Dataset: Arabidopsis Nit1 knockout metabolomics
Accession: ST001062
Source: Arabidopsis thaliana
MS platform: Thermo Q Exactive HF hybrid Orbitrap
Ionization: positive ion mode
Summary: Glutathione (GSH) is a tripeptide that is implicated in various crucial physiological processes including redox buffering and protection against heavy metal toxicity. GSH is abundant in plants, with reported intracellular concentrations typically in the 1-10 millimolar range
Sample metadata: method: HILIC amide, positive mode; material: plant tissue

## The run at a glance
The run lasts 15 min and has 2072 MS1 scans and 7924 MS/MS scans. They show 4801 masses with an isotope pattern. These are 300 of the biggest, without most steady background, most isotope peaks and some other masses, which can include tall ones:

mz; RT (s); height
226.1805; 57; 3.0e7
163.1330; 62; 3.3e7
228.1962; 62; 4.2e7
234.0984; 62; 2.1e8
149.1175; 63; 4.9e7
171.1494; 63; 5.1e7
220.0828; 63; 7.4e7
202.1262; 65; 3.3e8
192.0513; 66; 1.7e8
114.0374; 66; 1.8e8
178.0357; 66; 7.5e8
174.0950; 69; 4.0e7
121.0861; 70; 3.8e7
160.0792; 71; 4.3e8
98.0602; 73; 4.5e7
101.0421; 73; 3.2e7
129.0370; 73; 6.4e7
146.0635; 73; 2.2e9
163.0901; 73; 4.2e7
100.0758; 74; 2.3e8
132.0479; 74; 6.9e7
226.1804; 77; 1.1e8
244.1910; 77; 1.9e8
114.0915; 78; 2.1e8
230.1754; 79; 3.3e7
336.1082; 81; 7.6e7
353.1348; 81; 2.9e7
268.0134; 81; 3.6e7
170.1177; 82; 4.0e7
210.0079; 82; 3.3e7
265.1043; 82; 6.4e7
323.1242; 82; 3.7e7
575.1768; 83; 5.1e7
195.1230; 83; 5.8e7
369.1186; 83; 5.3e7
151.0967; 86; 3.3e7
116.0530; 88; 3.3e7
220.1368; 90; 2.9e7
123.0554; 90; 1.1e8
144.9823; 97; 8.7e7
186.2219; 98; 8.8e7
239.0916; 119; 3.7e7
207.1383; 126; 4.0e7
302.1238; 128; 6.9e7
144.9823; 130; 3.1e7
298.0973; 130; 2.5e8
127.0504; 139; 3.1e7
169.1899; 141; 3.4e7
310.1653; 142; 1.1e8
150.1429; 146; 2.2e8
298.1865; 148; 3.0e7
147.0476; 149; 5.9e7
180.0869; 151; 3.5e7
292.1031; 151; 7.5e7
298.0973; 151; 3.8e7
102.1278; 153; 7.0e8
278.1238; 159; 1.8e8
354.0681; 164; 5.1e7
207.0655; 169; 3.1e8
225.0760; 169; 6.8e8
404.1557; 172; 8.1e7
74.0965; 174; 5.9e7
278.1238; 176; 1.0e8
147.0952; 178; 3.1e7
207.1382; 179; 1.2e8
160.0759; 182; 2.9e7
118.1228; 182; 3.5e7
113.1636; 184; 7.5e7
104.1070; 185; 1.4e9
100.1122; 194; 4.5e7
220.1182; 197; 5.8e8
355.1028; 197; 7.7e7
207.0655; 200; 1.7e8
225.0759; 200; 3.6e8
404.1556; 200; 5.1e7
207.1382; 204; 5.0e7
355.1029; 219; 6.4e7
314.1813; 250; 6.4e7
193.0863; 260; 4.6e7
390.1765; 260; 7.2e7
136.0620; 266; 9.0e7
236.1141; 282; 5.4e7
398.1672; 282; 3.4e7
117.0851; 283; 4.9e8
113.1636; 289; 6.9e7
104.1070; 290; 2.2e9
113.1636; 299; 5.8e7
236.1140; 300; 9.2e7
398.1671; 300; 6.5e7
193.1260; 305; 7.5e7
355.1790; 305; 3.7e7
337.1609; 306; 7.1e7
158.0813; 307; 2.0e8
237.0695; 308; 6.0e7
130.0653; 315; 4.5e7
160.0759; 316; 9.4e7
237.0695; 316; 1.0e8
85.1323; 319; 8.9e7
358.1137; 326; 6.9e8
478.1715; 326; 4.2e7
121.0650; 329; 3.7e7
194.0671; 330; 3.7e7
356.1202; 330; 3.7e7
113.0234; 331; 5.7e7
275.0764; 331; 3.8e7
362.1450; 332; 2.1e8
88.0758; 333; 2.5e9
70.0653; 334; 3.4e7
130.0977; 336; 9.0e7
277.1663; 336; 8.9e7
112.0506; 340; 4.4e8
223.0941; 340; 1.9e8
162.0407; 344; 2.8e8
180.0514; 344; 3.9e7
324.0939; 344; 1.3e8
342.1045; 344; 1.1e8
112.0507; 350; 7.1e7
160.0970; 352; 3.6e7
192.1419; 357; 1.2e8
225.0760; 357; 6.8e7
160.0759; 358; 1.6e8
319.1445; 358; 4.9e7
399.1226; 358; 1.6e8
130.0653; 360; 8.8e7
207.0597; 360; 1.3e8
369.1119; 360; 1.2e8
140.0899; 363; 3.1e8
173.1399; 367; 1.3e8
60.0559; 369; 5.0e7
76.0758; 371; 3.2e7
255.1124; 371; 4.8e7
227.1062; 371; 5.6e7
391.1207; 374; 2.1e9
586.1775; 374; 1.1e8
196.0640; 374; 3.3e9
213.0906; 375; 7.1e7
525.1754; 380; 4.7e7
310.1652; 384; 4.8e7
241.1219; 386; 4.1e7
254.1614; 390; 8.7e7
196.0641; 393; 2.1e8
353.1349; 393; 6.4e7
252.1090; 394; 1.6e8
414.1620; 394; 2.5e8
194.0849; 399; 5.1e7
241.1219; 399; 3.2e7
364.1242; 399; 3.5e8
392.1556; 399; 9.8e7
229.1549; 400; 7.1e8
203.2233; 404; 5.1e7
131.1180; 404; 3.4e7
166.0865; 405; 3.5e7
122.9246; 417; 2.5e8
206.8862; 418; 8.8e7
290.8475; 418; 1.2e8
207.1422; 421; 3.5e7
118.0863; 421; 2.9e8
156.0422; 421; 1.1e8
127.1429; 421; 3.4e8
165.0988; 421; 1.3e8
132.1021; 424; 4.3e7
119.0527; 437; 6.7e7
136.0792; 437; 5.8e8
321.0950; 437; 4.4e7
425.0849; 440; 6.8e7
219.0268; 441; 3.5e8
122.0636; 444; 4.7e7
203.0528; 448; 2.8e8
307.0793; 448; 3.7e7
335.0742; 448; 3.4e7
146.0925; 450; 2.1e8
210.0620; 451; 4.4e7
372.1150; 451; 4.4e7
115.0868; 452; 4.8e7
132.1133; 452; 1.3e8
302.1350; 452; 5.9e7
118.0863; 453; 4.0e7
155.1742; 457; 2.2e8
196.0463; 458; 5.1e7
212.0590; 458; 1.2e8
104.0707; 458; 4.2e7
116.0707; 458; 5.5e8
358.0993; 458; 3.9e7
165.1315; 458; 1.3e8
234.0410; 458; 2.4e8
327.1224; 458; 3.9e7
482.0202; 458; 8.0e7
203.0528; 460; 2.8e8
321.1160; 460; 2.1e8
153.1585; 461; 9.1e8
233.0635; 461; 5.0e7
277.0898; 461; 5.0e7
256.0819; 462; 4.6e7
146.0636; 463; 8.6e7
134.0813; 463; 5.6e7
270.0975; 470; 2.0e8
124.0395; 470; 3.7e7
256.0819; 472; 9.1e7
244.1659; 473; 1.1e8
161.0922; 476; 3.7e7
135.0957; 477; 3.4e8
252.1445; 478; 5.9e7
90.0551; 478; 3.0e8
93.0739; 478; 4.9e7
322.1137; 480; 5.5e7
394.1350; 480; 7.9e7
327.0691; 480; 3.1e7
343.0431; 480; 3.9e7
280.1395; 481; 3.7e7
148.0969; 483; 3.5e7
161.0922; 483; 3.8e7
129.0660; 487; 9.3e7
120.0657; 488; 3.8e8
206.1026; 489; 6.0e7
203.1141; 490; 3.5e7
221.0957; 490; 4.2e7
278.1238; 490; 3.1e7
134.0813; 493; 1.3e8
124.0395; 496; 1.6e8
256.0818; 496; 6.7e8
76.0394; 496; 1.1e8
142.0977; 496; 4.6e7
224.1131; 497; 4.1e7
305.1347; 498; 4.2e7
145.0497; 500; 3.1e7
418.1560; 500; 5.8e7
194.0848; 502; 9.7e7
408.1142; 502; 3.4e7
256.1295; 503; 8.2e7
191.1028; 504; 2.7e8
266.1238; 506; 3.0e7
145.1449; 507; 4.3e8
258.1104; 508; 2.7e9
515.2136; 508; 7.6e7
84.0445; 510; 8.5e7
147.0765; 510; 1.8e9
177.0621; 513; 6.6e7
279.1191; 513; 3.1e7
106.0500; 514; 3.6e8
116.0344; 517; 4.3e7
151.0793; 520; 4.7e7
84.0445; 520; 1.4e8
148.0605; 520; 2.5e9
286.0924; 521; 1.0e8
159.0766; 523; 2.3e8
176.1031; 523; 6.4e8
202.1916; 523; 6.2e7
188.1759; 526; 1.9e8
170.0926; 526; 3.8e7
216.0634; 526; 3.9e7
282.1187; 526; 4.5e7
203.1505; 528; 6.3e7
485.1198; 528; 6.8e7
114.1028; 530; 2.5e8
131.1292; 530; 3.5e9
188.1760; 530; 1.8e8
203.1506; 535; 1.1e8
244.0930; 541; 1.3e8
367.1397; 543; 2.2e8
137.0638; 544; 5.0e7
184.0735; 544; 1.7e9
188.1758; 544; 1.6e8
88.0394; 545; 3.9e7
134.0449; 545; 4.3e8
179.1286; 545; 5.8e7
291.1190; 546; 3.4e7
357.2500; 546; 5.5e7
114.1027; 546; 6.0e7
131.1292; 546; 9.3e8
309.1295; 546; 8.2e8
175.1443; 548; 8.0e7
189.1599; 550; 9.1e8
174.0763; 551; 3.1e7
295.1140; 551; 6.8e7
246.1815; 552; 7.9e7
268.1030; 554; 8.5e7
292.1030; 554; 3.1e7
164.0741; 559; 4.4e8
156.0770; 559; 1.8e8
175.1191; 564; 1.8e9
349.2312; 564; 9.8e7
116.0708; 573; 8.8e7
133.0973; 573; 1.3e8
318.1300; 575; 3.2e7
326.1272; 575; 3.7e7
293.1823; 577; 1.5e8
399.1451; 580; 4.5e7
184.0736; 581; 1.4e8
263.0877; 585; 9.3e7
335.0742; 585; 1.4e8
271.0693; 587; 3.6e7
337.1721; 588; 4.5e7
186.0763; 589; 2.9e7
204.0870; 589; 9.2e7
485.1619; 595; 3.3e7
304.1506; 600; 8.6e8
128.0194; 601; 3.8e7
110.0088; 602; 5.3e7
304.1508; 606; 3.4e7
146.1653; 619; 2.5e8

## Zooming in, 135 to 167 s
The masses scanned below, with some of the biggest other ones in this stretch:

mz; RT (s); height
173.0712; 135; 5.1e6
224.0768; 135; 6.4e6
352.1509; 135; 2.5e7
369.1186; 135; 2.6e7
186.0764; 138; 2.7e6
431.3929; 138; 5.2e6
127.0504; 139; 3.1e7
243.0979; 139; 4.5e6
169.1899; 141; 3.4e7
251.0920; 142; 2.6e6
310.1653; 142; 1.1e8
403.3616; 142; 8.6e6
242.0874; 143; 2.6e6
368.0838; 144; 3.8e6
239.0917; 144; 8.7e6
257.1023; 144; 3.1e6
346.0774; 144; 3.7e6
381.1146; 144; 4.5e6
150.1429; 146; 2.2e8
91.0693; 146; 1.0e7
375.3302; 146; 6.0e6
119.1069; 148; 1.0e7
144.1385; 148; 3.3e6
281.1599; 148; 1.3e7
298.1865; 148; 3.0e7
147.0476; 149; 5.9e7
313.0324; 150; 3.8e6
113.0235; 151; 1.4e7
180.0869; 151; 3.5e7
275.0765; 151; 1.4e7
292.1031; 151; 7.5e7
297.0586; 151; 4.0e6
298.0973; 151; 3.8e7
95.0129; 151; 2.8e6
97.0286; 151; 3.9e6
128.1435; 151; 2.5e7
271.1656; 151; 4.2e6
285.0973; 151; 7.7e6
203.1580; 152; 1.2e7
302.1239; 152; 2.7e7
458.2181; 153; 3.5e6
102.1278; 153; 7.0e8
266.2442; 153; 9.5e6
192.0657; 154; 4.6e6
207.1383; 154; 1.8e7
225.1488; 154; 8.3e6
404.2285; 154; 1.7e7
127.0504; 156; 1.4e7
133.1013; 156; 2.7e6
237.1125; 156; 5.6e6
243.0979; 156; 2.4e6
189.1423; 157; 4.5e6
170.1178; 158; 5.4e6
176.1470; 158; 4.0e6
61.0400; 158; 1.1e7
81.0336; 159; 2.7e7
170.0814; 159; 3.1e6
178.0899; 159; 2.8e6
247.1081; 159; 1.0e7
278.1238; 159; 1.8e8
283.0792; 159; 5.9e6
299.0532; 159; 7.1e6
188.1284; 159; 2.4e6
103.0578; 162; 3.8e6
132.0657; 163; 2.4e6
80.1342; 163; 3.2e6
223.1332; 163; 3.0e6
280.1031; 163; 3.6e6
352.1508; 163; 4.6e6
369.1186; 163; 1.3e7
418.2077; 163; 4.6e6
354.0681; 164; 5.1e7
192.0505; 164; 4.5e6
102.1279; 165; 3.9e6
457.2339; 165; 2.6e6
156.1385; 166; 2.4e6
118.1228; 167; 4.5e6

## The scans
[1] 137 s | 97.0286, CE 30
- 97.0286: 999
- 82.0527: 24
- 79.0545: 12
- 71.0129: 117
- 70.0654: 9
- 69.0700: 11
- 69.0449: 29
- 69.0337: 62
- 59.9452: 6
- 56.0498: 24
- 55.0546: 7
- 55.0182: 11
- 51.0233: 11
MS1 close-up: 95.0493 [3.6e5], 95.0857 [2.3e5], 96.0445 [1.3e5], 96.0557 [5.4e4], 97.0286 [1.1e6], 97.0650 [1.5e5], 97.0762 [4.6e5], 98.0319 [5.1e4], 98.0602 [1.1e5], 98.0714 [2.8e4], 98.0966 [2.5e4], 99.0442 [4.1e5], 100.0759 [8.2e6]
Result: The ion is C5H5O2+. Possibly formed in the source.

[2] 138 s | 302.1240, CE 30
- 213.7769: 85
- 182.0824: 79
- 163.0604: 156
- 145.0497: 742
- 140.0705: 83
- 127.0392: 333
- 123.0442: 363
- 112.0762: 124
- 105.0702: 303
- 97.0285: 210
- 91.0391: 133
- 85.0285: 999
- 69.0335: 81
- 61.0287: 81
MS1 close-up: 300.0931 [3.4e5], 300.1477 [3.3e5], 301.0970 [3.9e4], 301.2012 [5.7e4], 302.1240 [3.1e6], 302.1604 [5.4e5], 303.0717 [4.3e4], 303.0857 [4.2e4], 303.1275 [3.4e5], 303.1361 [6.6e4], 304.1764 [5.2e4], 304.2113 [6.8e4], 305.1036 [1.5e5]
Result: The ion is C13H20NO7+. Class: Organooxygen compounds.

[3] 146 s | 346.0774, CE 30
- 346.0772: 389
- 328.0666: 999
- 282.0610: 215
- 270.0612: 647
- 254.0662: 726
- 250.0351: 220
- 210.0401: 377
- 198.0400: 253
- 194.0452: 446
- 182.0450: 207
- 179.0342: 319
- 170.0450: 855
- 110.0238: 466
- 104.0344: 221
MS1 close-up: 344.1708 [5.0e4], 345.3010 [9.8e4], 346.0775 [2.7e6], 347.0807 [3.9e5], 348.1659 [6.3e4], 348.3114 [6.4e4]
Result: The ion is C13H16NO10+.

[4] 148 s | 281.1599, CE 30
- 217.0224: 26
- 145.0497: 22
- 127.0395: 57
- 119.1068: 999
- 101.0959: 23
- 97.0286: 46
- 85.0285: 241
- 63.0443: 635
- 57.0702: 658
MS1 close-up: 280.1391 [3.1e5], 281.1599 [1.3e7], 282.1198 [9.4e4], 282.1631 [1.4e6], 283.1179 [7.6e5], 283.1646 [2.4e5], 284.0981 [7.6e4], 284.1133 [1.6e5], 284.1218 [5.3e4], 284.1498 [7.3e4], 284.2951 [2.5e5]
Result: Likely formula C12H24O7 ([M+H]+, ion C12H25O7+). Class: Organooxygen compounds.
Structure candidates for C12H24O7 [M+H]+, most likely first:
- 2-(2-butoxyethoxy)-6-(hydroxymethyl)oxane-3,4,5-triol, CCCCOCCOC1OC(CO)C(O)C(O)C1O (in silico): 0.22
- other: 0.78

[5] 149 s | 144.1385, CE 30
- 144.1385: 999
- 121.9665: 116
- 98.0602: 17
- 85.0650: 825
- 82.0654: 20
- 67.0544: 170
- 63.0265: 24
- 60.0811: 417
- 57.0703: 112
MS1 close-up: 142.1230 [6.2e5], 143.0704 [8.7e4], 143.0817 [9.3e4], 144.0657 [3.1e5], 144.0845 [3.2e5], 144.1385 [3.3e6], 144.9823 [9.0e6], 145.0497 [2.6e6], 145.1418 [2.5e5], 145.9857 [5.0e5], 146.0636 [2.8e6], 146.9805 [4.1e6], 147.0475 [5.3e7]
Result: The ion is C8H18NO+.
Structure candidates for C8H18NO [M]+, most likely first:
- trimethyl(5-oxopentyl)azanium, C[N+](C)(C)CCCCC=O: 0.10
- N,N,N-trimethyl-N-(4-oxopentyl)ammonium, CC(=O)CCC[N+](C)(C)C: 0.06
- CC(CC=O)C[N+](C)(C)C (in silico): 0.03
- other: 0.81

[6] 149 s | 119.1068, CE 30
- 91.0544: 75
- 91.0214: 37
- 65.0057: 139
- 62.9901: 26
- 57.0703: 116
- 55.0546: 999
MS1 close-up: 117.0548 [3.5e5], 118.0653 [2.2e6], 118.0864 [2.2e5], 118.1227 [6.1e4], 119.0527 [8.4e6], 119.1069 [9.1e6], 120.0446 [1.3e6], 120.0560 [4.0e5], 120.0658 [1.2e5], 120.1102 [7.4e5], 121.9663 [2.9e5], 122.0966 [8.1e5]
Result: Elutes with scan 4, which has this ion among its fragments, so it may be a piece broken off in the ion source. From this scan alone: Likely formula C6H14O2 ([M+H]+, ion C6H15O2+). Class: Organooxygen compounds.
Structure candidates for C6H14O2 [M+H]+, most likely first:
- 1,6-hexanediol, OCCCCCCO: 0.35
- 4-Methyl-1,2-dihydroxypentane, CC(C)CC(O)CO: 0.07
- 1,2-Hexanediol, CCCCC(O)CO: 0.05
- other: 0.53

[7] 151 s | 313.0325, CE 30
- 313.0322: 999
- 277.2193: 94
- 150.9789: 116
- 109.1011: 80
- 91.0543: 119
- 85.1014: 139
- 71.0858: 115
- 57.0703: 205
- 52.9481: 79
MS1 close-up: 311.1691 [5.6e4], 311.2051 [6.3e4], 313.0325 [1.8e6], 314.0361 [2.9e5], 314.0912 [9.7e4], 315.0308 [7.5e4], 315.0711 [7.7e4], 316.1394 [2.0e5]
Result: Likely formula C11H14O8 ([M+K]+, ion C11H14KO8+). Class: Organooxygen compounds. This ion alone may not settle the call.

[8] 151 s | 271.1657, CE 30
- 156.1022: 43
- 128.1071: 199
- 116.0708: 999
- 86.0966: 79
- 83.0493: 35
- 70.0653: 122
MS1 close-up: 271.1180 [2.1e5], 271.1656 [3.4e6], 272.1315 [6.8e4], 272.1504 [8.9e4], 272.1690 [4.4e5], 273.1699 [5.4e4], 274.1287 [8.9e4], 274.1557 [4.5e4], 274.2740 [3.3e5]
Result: Likely formula C13H22N2O4 ([M+H]+, ion C13H23N2O4+). Class: Carboxylic acids and derivatives.
Structure candidates for C13H22N2O4 [M+H]+, most likely first:
- CC(=O)NC(CC(C)C)C(=O)N1CCCC1C(=O)O: 0.10
- CCC(C)C(NC(C)=O)C(=O)N1CCCC1C(=O)O (in silico): 0.07
- other: 0.83

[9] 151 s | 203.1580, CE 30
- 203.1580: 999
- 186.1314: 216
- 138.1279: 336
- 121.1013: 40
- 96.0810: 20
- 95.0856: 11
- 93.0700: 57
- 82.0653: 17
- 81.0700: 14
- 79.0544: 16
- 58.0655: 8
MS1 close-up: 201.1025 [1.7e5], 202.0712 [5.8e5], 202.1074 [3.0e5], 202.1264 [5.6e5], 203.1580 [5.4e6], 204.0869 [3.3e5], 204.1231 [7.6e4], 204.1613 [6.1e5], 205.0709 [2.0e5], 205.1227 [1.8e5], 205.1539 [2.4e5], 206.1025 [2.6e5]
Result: The ion is C10H23N2S+.

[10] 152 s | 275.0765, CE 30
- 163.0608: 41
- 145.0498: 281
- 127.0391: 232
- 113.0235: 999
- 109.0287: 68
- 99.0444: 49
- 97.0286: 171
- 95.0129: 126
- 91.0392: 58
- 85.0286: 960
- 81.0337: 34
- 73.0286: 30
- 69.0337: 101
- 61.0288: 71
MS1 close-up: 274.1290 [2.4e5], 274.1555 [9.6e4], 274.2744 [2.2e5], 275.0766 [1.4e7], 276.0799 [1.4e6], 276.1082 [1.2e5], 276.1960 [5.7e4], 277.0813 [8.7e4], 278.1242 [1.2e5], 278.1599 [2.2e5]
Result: Elutes with scan 7, and together they fit one molecule, C11H14O8, as [M+K]+ there and [M+H]+ here. That would make the ion C11H15O8+.

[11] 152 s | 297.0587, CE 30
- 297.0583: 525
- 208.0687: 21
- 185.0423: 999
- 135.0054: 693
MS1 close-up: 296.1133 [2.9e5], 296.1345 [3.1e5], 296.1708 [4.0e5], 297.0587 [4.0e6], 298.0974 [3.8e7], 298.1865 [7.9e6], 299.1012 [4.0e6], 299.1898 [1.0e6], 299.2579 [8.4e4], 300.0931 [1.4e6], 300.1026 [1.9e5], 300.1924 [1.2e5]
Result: Appears at about the same time as scan 7, and the two masses fit one molecule, C11H14O8, as [M+K]+ there and [M+Na]+ here. So this ion is probably C11H14NaO8+.
Structure candidates for C11H14O8 [M+Na]+, most likely first:
- Erigeroside, O=c1ccocc1OC1OC(CO)C(O)C(O)C1O: 0.46
- O=C(OC1OC(CO)C(O)C(O)C1O)c1ccco1 (in silico): 0.03
- other: 0.51

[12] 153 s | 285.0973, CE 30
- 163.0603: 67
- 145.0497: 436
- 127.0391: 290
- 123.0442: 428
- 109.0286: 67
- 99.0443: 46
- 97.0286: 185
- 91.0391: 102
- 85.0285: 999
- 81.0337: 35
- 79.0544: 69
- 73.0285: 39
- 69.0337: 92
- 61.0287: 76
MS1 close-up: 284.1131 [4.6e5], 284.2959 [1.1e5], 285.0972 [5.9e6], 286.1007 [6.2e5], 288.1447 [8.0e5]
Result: Mass differences fit C6H10O5 to 123.0442. [M+H]+ of C13H16O7; a weak lead is Benzoyl-beta-D-glucoside, O=C(OC1OC(CO)C(O)C(O)C1O)c1ccccc1 or something close to it. Class: Organooxygen compounds.

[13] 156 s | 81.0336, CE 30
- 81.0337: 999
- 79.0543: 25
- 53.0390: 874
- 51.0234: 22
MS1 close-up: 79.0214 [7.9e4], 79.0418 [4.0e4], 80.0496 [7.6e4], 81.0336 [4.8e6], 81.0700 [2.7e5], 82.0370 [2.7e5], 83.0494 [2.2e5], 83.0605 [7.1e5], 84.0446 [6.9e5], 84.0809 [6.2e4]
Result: The ion is C5H5O+.

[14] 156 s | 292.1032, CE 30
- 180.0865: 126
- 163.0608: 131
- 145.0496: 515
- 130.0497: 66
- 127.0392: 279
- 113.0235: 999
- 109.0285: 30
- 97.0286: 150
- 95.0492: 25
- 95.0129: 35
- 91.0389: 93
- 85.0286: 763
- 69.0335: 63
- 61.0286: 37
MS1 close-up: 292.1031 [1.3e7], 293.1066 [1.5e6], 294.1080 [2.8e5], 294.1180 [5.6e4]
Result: Elutes with scan 7, and together they fit one molecule, C11H14O8, as [M+K]+ there and [M+NH4]+ here. That would make the ion C11H18NO8+.

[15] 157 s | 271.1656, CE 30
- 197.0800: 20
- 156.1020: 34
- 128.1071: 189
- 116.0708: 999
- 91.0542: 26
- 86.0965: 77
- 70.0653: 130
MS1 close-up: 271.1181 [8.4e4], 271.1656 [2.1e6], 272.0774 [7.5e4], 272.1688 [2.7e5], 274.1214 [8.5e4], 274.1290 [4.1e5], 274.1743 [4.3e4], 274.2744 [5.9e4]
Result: Likely formula C13H22N2O4 ([M+H]+, ion C13H23N2O4+).
Structure candidates for C13H22N2O4 [M+H]+, most likely first:
- CC(=O)NC(CC(C)C)C(=O)N1CCCC1C(=O)O: 0.10
- CCC(C)C(NC(C)=O)C(=O)N1CCCC1C(=O)O (in silico): 0.07
- other: 0.83

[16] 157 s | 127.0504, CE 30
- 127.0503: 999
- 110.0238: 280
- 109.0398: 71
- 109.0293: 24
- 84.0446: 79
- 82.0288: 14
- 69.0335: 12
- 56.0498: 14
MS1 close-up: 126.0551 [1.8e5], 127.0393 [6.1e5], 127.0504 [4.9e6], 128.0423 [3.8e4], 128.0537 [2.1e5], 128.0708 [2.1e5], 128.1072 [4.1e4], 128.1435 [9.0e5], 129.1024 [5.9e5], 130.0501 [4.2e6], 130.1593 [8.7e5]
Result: C5H6N2O2, seen as [M+H]+. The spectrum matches Thymine, Cc1cnc(O)nc1O (MSI level 2).

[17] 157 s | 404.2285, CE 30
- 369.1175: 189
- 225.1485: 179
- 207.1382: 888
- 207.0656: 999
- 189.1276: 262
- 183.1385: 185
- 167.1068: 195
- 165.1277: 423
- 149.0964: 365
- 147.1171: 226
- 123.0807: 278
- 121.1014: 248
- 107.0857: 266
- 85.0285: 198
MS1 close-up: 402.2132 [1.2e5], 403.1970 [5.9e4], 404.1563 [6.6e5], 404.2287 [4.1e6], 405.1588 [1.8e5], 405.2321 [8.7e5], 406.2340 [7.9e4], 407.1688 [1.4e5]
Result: Likely formula C19H30O8 ([M+NH4]+, ion C19H34NO8+).
Structure candidates for C19H30O8 [M+NH4]+, most likely first:
- CC(=O)C=CC12OC1(C)CC(OC1OC(CO)C(O)C(O)C1O)CC2(C)C: 0.09
- Sonchuionoside C, CC(=O)C=CC1=C(C)C(O)C(OC2OC(CO)C(O)C(O)C2O)CC1(C)C: 0.03
- other: 0.88

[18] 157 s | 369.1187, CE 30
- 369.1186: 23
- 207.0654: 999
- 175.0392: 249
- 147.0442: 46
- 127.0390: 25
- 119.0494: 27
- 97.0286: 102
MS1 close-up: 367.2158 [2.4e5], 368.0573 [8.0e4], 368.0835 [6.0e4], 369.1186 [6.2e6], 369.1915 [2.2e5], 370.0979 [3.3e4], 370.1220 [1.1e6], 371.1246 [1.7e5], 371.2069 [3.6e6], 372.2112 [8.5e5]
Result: The ion is C17H21O9+.

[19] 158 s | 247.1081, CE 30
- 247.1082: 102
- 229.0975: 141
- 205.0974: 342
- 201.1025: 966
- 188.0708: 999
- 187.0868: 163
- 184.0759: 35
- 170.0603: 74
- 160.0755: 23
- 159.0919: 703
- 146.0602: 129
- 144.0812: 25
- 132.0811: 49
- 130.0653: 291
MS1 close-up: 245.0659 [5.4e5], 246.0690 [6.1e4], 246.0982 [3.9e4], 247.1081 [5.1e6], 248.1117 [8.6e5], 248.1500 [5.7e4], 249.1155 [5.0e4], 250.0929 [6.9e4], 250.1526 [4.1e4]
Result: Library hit: N-Acetyltryptophan; C13H14N2O3; [M+H]+; CC(O)=NC(Cc1c[nH]c2ccccc12)C(=O)O. Class: Organic acids and derivatives > Carboxylic acids and derivatives.

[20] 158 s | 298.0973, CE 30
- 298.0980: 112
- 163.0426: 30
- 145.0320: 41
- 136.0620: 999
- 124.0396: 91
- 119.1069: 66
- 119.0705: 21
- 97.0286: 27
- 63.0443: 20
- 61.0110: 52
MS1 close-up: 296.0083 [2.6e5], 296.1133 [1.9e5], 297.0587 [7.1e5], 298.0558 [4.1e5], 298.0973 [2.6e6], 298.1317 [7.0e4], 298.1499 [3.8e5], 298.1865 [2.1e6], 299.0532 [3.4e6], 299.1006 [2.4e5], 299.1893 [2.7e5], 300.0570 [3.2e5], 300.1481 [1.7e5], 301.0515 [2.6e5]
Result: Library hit: 5'-methylthioadenosine; C11H15N5O3S; [M+H]+; CSCC1OC(n2cnc3c(N)ncnc32)C(O)C1O.

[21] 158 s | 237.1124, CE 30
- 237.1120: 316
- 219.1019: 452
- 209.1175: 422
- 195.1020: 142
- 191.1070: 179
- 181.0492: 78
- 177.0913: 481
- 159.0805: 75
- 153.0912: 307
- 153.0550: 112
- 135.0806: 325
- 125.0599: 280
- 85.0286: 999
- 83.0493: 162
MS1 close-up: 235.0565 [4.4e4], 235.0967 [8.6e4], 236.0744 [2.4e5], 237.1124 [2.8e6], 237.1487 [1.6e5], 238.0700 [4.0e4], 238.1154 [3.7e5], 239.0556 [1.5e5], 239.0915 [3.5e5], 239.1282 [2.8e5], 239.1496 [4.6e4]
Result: Likely formula C13H16O4 ([M+H]+, ion C13H17O4+).
Structure candidates for C13H16O4 [M+H]+, most likely first:
- CC1(C)CC(=O)C2=C(C1)OC1OC(=O)CC21C: 0.08
- CC1(C)CC(=O)C2=C(C1)OC1(C)OC(=O)CC21: 0.05
- other: 0.87

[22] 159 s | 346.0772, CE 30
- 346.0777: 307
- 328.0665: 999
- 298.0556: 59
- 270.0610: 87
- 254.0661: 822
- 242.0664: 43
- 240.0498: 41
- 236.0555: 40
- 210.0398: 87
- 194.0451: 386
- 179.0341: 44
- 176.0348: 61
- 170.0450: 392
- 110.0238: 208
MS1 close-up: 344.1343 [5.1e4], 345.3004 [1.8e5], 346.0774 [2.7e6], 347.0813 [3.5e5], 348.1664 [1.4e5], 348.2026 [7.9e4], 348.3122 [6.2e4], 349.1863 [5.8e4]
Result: The ion is C13H16NO10+.

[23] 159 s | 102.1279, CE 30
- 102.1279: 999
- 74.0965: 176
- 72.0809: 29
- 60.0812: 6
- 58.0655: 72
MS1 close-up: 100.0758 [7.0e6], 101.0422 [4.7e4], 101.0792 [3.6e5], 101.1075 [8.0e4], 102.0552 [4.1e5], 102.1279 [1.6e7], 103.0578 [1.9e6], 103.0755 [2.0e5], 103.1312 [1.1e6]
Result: Likely formula C6H15N ([M+H]+, ion C6H16N+). Class: Organonitrogen compounds.
Structure candidates for C6H15N [M+H]+, most likely first:
- Triethylamine, CCN(CC)CC: 0.45
- other: 0.55

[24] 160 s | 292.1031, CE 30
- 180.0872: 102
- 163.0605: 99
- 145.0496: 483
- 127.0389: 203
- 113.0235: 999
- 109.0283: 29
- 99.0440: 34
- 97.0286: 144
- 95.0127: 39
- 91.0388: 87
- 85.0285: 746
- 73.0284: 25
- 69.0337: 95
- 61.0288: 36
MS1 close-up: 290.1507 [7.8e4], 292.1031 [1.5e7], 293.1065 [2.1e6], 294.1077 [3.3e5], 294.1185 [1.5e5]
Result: Comes out with scan 7, and the two masses fit one molecule, C11H14O8, as [M+K]+ there and [M+NH4]+ here. So this ion is probably C11H18NO8+.

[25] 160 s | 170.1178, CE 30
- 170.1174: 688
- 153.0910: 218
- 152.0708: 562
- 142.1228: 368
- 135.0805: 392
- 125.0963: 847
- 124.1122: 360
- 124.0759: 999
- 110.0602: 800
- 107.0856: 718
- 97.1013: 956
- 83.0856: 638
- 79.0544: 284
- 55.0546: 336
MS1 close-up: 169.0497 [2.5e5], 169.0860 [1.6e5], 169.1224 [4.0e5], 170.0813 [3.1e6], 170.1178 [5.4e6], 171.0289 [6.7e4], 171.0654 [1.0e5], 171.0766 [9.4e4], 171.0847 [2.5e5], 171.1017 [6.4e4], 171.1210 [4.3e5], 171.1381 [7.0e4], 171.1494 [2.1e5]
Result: The ion is C9H16NO2+.

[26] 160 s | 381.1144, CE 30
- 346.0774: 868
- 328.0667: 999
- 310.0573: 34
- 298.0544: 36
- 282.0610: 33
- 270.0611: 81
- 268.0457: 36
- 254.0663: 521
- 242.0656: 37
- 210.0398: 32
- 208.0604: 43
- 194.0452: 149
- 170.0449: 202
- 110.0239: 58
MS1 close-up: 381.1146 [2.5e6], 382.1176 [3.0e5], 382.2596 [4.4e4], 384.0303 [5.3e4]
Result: Ion formula probably C13H21N2O11+.

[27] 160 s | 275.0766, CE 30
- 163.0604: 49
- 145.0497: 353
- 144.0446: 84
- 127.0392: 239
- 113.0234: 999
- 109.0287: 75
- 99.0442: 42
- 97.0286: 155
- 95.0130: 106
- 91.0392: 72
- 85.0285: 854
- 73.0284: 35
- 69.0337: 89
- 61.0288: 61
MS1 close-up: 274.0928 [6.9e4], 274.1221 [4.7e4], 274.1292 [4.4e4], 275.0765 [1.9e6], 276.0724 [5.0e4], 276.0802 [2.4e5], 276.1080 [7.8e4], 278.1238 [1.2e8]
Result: Appears at about the same time as scan 7, and the two masses fit one molecule, C11H14O8, as [M+K]+ there and [M+H]+ here. That would make the ion C11H15O8+.
Structure candidates for C11H14O8 [M+H]+, most likely first:
- Erigeroside, O=c1ccocc1OC1OC(CO)C(O)C(O)C1O: 0.22
- O=C(OC1OC(CO)C(O)C(O)C1O)c1ccco1 (in silico): 0.13
- other: 0.65

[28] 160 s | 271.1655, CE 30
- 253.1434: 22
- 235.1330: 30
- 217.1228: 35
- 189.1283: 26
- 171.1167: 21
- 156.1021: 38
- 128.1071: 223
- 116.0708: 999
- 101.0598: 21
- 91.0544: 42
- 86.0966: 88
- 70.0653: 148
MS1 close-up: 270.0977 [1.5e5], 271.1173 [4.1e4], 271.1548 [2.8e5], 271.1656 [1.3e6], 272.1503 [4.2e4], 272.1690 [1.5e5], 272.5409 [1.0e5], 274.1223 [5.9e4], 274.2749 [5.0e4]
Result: Likely formula C13H22N2O4 ([M+H]+, ion C13H23N2O4+). Class: Carboxylic acids and derivatives.
Structure candidates for C13H22N2O4 [M+H]+, most likely first:
- CC(=O)NC(CC(C)C)C(=O)N1CCCC1C(=O)O: 0.10
- CCC(C)C(NC(C)=O)C(=O)N1CCCC1C(=O)O (in silico): 0.07
- other: 0.83

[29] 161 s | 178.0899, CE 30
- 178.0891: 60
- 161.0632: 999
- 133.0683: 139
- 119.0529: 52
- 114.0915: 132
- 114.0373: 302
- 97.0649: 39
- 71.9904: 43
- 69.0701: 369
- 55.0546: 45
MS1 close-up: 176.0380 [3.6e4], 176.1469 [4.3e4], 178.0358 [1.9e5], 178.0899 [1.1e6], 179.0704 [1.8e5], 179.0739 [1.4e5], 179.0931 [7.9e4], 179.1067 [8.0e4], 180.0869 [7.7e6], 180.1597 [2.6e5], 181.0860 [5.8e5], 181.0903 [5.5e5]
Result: Likely formula C7H15NO2S ([M+H]+, ion C7H16NO2S+).

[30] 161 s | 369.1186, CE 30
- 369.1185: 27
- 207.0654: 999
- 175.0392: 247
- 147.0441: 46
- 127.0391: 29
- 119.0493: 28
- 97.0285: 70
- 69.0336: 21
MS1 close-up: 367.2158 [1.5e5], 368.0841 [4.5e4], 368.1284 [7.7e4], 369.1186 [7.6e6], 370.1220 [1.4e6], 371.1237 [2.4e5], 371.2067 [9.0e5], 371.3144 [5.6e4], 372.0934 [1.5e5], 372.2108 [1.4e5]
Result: The ion is C17H21O9+.

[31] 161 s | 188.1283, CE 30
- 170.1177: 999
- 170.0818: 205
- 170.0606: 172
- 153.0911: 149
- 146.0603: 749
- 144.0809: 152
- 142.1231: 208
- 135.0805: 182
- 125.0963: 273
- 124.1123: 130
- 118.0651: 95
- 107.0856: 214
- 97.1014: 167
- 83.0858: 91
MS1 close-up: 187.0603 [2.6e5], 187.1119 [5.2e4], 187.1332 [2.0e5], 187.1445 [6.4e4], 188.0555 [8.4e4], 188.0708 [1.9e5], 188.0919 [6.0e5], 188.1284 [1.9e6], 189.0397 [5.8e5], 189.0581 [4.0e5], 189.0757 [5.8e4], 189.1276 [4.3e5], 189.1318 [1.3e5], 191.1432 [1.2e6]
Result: Likely formula C9H17NO3 ([M+H]+, ion C9H18NO3+).

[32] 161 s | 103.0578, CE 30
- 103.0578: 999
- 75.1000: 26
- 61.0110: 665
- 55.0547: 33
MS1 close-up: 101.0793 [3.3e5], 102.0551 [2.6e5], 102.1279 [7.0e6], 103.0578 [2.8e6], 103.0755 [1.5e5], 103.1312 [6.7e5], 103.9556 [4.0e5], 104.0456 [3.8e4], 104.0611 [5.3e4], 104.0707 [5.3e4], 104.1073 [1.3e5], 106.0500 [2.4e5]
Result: The ion is C5H11S+.
Structure candidates for C5H12OS [M+H-H2O]+, most likely first:
- 4-methylsulanylbutan-2-ol, CSCCC(C)O: 0.21
- 4-(Methylthio)butanol, CSCCCCO: 0.07
- other: 0.72

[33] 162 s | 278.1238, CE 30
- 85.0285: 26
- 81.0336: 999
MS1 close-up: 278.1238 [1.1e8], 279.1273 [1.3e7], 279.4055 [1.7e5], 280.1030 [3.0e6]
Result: Likely formula C11H16O7 ([M+NH4]+, ion C11H20NO7+). Class: Organooxygen compounds.
Structure candidates for C11H16O7 [M+NH4]+, most likely first:
- 2-(furan-2-ylmethoxy)-6-(hydroxymethyl)oxane-3,4,5-triol, OCC1OC(OCc2ccco2)C(O)C(O)C1O (in silico): 0.19
- beta-Furfuryl-beta-glucoside, OCC1OC(OCc2ccoc2)C(O)C(O)C1O: 0.06
- other: 0.75

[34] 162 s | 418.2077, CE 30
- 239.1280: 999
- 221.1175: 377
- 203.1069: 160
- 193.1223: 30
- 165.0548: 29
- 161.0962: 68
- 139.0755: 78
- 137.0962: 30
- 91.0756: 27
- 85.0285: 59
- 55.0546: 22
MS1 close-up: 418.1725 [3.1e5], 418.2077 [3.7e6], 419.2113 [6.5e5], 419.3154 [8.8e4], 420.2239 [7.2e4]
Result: Likely formula C19H28O9 ([M+NH4]+, ion C19H32NO9+).
Structure candidates for C19H28O9 [M+NH4]+, most likely first:
- CC(=O)C=CC12OC1(C)C(=O)C(OC1OC(CO)C(O)C(O)C1O)CC2(C)C: 0.21
- Hexose +, CC1=CC(=O)CC(C)(C)C1(O)C=CC(=O)COC1OC(CO)C(O)C(O)C1O: 0.08
- CC(=O)C=CC12OC1(C)C(OC1OC(CO)C(O)C(O)C1O)C(=O)CC2(C)C (in silico): 0.06
- other: 0.65

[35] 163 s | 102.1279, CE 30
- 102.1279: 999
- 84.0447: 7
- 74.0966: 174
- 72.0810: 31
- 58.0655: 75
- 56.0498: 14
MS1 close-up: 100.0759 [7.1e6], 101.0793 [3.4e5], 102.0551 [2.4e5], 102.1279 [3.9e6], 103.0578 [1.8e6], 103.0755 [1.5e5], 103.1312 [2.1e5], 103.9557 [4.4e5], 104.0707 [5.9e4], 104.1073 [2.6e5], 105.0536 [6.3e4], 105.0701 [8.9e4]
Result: Likely formula C6H15N ([M+H]+, ion C6H16N+). Class: Organonitrogen compounds.
Structure candidates for C6H15N [M+H]+, most likely first:
- Triethylamine, CCN(CC)CC: 0.45
- other: 0.55

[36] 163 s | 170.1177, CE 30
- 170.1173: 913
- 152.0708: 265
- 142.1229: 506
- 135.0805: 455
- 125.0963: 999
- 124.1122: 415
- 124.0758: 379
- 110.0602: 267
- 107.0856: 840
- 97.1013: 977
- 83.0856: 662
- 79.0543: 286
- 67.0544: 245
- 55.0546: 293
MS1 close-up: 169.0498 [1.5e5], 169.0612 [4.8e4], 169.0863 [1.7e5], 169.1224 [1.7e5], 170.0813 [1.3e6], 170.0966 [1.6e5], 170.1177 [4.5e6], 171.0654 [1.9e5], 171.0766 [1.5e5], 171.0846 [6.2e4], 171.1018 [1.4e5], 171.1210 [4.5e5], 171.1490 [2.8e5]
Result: The ion is C9H16NO2+.

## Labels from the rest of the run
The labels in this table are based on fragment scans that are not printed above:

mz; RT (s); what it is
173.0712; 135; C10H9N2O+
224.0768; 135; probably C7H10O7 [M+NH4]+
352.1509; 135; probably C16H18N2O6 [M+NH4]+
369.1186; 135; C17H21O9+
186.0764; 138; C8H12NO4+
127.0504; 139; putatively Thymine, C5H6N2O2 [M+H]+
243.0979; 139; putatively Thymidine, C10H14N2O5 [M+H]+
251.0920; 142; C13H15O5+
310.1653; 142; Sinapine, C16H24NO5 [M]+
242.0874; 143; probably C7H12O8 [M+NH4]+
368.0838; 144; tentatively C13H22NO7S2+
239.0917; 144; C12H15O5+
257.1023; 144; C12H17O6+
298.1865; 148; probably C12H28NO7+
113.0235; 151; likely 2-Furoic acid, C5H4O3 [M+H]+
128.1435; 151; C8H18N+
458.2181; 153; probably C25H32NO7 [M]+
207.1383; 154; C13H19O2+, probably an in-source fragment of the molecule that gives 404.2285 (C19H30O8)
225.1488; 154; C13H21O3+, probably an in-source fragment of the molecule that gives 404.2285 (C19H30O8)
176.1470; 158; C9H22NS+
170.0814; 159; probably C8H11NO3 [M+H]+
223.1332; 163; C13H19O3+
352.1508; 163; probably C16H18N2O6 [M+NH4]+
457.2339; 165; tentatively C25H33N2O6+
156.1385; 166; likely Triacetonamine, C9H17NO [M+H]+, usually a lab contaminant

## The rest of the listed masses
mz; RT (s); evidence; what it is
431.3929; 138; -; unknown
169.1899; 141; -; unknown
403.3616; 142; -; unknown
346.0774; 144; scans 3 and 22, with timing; C13H16NO10+, probably an in-source fragment of the molecule that gives 381.1146 (tentatively C13H21N2O11+)
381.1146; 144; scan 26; tentatively C13H21N2O11+
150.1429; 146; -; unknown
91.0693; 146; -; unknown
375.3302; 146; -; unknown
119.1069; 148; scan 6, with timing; C6H15O2+, probably an in-source fragment of the molecule that gives 281.1599 (C12H24O7)
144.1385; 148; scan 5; C8H18NO+
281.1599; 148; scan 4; probably C12H24O7 [M+H]+
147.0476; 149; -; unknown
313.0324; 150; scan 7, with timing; probably [M+K]+ of the molecule that gives 275.0765 (C11H14O8)
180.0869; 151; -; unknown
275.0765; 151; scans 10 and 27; probably C11H14O8 [M+H]+
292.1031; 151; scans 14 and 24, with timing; probably [M+NH4]+ of the molecule that gives 275.0765 (C11H14O8)
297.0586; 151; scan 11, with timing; probably [M+Na]+ of the molecule that gives 275.0765 (C11H14O8)
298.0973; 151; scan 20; putatively 5'-methylthioadenosine, C11H15N5O3S [M+H]+
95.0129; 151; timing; probably [M+H-H2O]+ of the molecule that gives 113.0235 (likely 2-Furoic acid)
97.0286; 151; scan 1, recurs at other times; C5H5O2+ (perhaps background, or a peak's tail)
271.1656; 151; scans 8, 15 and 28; probably C13H22N2O4 [M+H]+
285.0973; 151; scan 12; tentatively Benzoyl-beta-D-glucoside or an isomer, C13H16O7 [M+H]+
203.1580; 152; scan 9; C10H23N2S+
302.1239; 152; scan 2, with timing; probably [M+NH4]+ of the molecule that gives 285.0973 (tentatively Benzoyl-beta-D-glucoside or an isomer)
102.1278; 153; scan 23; probably C6H15N [M+H]+
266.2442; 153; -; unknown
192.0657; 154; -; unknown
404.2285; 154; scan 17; probably C19H30O8 [M+NH4]+
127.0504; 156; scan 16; putatively Thymine, C5H6N2O2 [M+H]+
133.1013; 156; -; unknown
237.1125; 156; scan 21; probably C13H16O4 [M+H]+
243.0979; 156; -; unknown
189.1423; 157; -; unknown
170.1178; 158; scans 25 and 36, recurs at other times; C9H16NO2+ (perhaps background, or a peak's tail)
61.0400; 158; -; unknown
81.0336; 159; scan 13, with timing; C5H5O+, probably an in-source fragment of the molecule that gives 278.1238 (C11H16O7)
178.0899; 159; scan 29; probably C7H15NO2S [M+H]+
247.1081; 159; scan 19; putatively N-Acetyltryptophan, C13H14N2O3 [M+H]+
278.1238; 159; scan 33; probably C11H16O7 [M+NH4]+
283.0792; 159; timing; probably [M+Na]+ of the molecule that gives 278.1238 (C11H16O7)
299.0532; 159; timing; probably [M+K]+ of the molecule that gives 278.1238 (C11H16O7)
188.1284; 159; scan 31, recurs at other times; probably C9H17NO3 [M+H]+ (perhaps background, or a peak's tail)
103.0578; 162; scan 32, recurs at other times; C5H11S+ (perhaps background, or a peak's tail)
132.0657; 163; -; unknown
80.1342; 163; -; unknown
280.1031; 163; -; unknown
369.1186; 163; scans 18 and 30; C17H21O9+
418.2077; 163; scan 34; probably C19H28O9 [M+NH4]+
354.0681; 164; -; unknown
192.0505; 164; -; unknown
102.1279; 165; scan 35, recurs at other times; probably C6H15N [M+H]+ (perhaps background, or a peak's tail)
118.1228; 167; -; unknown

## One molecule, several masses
- At 148 s, 2 masses probably come from one molecule, C12H24O7: 281.1599 [M+H]+ and 119.1069 fragment.
- At 151 s, 2 masses probably come from one molecule, likely 2-Furoic acid (C5H4O3): 113.0235 [M+H]+ and 95.0129 [M+H-H2O]+.
- At 151 s, 4 masses probably come from one molecule, C11H14O8: 275.0765 [M+H]+, 297.0586 [M+Na]+, 292.1031 [M+NH4]+ and 313.0324 [M+K]+.
- At 151 s, 2 masses probably come from one molecule, tentatively Benzoyl-beta-D-glucoside or an isomer (C13H16O7): 285.0973 [M+H]+ and 302.1239 [M+NH4]+.
- At 154 s, 3 masses probably come from one molecule, C19H30O8: 404.2285 [M+NH4]+, 207.1383 fragment and 225.1488 fragment.
- At 159 s, 4 masses probably come from one molecule, C11H16O7: 278.1238 [M+NH4]+, 283.0792 [M+Na]+, 299.0532 [M+K]+ and 81.0336 fragment.